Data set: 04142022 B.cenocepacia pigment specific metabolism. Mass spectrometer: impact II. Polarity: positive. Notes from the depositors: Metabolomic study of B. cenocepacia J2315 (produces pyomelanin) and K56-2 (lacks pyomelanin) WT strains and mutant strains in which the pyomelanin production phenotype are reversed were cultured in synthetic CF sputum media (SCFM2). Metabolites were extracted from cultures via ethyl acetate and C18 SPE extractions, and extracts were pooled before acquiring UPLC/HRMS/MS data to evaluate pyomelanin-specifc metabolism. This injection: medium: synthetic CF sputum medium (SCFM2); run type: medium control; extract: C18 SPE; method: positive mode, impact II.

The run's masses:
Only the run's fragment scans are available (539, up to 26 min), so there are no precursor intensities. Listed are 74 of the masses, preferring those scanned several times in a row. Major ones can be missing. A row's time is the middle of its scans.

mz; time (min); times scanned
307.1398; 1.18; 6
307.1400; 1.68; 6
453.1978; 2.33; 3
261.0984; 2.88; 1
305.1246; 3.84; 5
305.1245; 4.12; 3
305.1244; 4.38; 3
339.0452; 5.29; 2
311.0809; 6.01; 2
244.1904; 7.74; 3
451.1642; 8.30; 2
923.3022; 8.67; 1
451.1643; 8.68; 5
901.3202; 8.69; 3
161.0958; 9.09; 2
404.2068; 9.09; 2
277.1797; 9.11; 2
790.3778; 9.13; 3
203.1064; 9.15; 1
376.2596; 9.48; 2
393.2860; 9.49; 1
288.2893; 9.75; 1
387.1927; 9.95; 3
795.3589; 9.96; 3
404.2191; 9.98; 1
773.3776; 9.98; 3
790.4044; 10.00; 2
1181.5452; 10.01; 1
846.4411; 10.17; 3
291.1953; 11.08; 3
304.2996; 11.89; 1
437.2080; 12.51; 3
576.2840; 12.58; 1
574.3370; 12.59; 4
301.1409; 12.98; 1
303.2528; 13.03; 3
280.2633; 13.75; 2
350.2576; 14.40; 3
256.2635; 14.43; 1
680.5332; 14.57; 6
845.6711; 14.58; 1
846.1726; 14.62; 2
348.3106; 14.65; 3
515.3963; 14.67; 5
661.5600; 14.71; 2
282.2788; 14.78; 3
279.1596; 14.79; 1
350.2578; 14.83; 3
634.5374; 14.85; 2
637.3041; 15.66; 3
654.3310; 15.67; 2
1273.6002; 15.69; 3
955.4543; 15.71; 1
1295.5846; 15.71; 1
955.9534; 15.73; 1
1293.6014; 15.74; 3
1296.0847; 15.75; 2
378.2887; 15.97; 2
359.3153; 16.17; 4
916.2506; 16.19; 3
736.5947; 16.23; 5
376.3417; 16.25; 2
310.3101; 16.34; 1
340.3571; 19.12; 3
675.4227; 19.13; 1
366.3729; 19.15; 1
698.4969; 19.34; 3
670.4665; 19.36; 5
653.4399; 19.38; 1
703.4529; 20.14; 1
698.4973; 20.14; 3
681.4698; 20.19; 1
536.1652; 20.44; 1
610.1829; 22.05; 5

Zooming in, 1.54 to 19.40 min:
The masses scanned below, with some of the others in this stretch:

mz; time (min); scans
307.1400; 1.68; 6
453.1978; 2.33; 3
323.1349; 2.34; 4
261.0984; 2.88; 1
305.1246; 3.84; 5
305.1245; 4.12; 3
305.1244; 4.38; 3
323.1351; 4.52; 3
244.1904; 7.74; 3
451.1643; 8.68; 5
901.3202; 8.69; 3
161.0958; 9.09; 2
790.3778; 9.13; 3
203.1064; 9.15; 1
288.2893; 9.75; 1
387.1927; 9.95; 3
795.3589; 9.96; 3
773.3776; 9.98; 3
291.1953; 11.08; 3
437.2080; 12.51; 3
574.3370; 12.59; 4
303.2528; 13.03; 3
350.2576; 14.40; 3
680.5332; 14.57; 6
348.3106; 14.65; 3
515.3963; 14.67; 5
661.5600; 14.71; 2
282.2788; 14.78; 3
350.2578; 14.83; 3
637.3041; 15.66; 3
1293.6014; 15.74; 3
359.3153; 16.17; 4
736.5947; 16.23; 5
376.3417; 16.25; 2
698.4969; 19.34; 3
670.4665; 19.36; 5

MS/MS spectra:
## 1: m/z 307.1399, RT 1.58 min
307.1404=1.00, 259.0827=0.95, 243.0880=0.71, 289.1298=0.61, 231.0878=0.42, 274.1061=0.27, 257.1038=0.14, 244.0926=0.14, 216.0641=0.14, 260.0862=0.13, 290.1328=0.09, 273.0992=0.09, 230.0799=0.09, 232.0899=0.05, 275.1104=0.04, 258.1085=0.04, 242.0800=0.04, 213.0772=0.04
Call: Likely formula C14H18N4O4 ([M+H]+, ion C14H19N4O4+). (p = 0.99).
Structure candidates for C14H18N4O4 [M+H]+, most likely first: Trimethoprim impurity c, COc1cc(C(O)c2cnc(N)nc2N)cc(OC)c1OC 18%; COc1cc(OC)c(C(O)c2cnc(N)nc2N)cc1OC (in silico) 11%; something else 71%

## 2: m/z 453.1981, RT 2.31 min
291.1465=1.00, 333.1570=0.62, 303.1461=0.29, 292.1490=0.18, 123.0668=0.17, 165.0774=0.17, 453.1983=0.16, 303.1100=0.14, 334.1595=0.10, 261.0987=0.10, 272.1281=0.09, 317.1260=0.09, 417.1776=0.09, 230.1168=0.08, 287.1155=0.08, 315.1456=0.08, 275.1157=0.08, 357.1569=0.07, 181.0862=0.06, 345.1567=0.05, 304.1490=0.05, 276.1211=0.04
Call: Assigned product ions: 165.0774 C7H9N4O+, 123.0668 C5H7N4+. Likely formula C20H28N4O8 ([M+H]+, ion C20H29N4O8+). (p = 0.95).
Structure candidates for C20H28N4O8 [M+H]+, most likely first: COc1cc(Cc2cnc(NC3OC(CO)C(O)C(O)C3O)nc2N)cc(OC)c1OC 31%; something else 69%

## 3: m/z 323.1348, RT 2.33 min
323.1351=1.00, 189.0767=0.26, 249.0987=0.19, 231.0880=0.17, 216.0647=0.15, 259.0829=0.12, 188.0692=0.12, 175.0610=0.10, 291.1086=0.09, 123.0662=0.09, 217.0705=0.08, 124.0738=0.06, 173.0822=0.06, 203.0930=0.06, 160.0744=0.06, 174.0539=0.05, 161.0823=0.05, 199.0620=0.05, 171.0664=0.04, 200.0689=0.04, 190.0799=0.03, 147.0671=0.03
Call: Precursor loses CH4O to 291.1086, C6H10O5 to 161.0823. Fragment formulas: 259.0829 C12H11N4O3+, 249.0987 C11H13N4O3+, 231.0880 C11H11N4O2+, 216.0647 C12H10NO3+, 189.0767 C9H9N4O+, 175.0610 C8H7N4O+. Likely formula C14H18N4O5 ([M+H]+, ion C14H19N4O5+). (p = 0.87)

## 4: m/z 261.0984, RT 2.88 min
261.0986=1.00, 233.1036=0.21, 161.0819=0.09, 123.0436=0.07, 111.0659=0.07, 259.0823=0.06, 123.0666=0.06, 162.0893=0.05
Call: The ion is C12H13N4O3+. (p = 0.98)

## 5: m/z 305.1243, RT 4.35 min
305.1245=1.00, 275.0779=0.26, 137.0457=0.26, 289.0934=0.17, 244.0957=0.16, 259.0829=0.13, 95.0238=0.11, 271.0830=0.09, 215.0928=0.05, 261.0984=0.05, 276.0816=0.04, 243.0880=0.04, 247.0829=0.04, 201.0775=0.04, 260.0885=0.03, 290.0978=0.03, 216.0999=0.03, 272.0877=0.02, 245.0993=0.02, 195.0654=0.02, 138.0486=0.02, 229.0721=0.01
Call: Assigned ions: 289.0934 C13H13N4O4+, 275.0779 C12H11N4O4+, 137.0457 C5H5N4O+. [M+H]+ of 5-(3,4,5-Trimethoxybenzoyl)-2,4-pyrimidinediamine (C14H16N4O4); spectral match. COc1cc(C(=O)c2cnc(N)nc2N)cc(OC)c1OC

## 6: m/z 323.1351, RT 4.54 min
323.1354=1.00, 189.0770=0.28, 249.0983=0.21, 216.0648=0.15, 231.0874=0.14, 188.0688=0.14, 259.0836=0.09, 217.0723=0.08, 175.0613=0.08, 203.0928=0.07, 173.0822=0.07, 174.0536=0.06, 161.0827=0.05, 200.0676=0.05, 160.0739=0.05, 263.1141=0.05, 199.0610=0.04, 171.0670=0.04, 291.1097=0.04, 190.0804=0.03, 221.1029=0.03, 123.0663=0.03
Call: Precursor loses CH4O to 291.1097, C2H4O2 to 263.1141, C6H10O5 to 161.0827. Assigned product ions: 249.0983 C11H13N4O3+, 231.0874 C11H11N4O2+, 216.0648 C12H10NO3+, 189.0770 C9H9N4O+. Likely formula C14H18N4O5 ([M+H]+, ion C14H19N4O5+). (p = 0.88)

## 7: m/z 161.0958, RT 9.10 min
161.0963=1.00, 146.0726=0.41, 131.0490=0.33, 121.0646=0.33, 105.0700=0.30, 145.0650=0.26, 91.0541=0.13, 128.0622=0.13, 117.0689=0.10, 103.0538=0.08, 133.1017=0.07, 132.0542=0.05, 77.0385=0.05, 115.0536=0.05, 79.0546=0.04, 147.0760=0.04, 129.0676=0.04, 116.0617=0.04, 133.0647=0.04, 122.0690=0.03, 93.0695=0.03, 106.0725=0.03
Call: Assigned product ions: 131.0490 C9H7O+, 121.0646 C8H9O+, 105.0700 C8H9+. The ion is C11H13O+. (p = 1.00)

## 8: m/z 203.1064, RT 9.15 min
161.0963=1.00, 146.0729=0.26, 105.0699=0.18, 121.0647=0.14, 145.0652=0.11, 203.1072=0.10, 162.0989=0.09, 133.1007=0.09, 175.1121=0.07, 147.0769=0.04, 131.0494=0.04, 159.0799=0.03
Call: Peaks explained: 161.0963 C11H13O+, 121.0647 C8H9O+, 105.0699 C8H9+. The ion is C13H15O2+. (p = 1.00)

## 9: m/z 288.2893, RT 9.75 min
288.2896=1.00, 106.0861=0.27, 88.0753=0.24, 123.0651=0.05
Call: Assigned product ions: 106.0861 C4H12NO2+, 88.0753 C4H10NO+. The ion is C17H38NO2+. (p = 1.00)

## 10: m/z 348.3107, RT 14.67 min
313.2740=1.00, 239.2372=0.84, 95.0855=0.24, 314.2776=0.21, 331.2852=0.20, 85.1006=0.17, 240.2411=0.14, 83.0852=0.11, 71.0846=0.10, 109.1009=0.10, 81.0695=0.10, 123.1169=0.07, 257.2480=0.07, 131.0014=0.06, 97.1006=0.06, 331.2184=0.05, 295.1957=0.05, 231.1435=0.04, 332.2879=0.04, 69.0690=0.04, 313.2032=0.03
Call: Peaks explained: 313.2740 C19H37O3+, 239.2372 C16H31O+. C19H38O4, seen as [M+NH4]+: MG 16:0. The spectrum gives chain length, not branching or attachment site.

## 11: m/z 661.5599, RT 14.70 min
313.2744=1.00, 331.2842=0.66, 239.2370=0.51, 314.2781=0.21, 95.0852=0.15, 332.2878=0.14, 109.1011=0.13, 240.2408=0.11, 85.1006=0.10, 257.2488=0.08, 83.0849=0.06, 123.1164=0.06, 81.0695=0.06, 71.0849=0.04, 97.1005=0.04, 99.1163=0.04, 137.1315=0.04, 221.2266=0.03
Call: Elutes with scan 10, and the two masses fit one molecule, C19H38O4, as [M+NH4]+ there and [2M+H]+ here. The ion is then C38H77O8+.

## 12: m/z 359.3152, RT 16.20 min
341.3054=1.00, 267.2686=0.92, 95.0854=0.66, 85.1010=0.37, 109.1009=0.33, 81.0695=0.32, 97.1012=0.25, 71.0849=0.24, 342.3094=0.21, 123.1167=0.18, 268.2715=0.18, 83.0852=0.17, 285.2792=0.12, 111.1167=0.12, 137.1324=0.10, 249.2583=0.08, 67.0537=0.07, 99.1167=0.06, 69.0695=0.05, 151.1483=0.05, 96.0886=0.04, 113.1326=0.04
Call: Assigned ions: 341.3054 C21H41O3+, 267.2686 C18H35O+. [M+H]+ of MG 18:0, C21H42O4; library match, given at the level the spectrum supports. The spectrum gives chain length, not branching or attachment site.

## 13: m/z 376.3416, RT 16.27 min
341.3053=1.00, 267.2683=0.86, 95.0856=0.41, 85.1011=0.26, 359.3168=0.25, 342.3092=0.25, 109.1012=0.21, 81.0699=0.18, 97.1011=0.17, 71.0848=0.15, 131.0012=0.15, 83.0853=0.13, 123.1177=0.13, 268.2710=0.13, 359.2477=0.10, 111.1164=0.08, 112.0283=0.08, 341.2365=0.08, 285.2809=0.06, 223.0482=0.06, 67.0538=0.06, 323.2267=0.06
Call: Appears at about the same time as scan 12, and the two masses fit one molecule, C21H42O4, as [M+H]+ there and [M+NH4]+ here. Assigned product ions: 341.3053 C21H41O3+, 95.0856 C7H11+. Level 3: C21H42O4 | [M+NH4]+ | MG 18:0 or isomer.

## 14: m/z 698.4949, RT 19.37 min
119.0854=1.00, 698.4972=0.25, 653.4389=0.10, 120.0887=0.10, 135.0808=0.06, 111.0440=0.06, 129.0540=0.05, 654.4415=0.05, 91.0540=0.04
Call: Precursor loses C2H7N to 653.4389. Tentative composition C42H68NO7+. This scan alone may not settle the call. (p = 0.68).
Structure candidates for C42H64O7 [M+NH4]+, most likely first: CCCCCCCCCCCCCCCCCC(=O)OCC(O)C1OC(c2ccc(C)c(C)c2)OC2COC(c3ccc(C)c(C)c3)OC21 21%; something else 79%

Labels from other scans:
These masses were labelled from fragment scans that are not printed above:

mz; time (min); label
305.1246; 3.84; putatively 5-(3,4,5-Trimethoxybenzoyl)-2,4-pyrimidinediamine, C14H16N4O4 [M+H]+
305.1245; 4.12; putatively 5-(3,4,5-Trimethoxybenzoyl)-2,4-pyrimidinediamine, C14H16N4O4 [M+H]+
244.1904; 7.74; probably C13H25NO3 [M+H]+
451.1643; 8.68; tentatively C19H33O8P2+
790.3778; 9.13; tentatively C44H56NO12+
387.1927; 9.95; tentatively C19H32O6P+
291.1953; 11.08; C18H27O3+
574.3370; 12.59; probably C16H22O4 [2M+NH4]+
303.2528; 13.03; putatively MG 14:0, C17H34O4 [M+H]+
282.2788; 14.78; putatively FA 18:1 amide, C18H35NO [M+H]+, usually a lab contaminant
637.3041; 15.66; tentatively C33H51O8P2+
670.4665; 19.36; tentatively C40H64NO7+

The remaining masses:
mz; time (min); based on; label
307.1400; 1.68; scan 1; probably C14H18N4O4 [M+H]+
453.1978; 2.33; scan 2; probably C20H28N4O8 [M+H]+
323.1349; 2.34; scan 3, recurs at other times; probably C14H18N4O5 [M+H]+ (perhaps background, or a peak's tail)
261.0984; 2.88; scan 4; C12H13N4O3+
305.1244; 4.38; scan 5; putatively 5-(3,4,5-Trimethoxybenzoyl)-2,4-pyrimidinediamine, C14H16N4O4 [M+H]+
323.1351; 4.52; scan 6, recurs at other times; probably C14H18N4O5 [M+H]+ (perhaps background, or a peak's tail)
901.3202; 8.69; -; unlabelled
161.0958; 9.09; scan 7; C11H13O+
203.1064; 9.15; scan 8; C13H15O2+
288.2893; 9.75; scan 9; C17H38NO2+
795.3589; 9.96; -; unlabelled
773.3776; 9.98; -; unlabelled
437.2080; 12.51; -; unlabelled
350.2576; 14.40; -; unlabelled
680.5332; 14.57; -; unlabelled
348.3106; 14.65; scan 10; putatively MG 16:0, C19H38O4 [M+NH4]+
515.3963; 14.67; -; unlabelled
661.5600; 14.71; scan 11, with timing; probably [2M+H]+ of the molecule that gives 348.3106 (putatively MG 16:0)
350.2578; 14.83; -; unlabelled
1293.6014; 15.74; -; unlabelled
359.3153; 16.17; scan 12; putatively MG 18:0, C21H42O4 [M+H]+
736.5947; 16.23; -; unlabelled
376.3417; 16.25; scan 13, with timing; probably [M+NH4]+ of the molecule that gives 359.3153 (putatively MG 18:0)
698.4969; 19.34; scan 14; tentatively C42H68NO7+

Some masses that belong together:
- At 14.65 min, 2 masses probably come from one molecule, putatively MG 16:0 (C19H38O4): 348.3106 [M+NH4]+ and 661.5600 [2M+H]+.
- At 16.17 min, 2 masses probably come from one molecule, putatively MG 18:0 (C21H42O4): 359.3153 [M+H]+ and 376.3417 [M+NH4]+.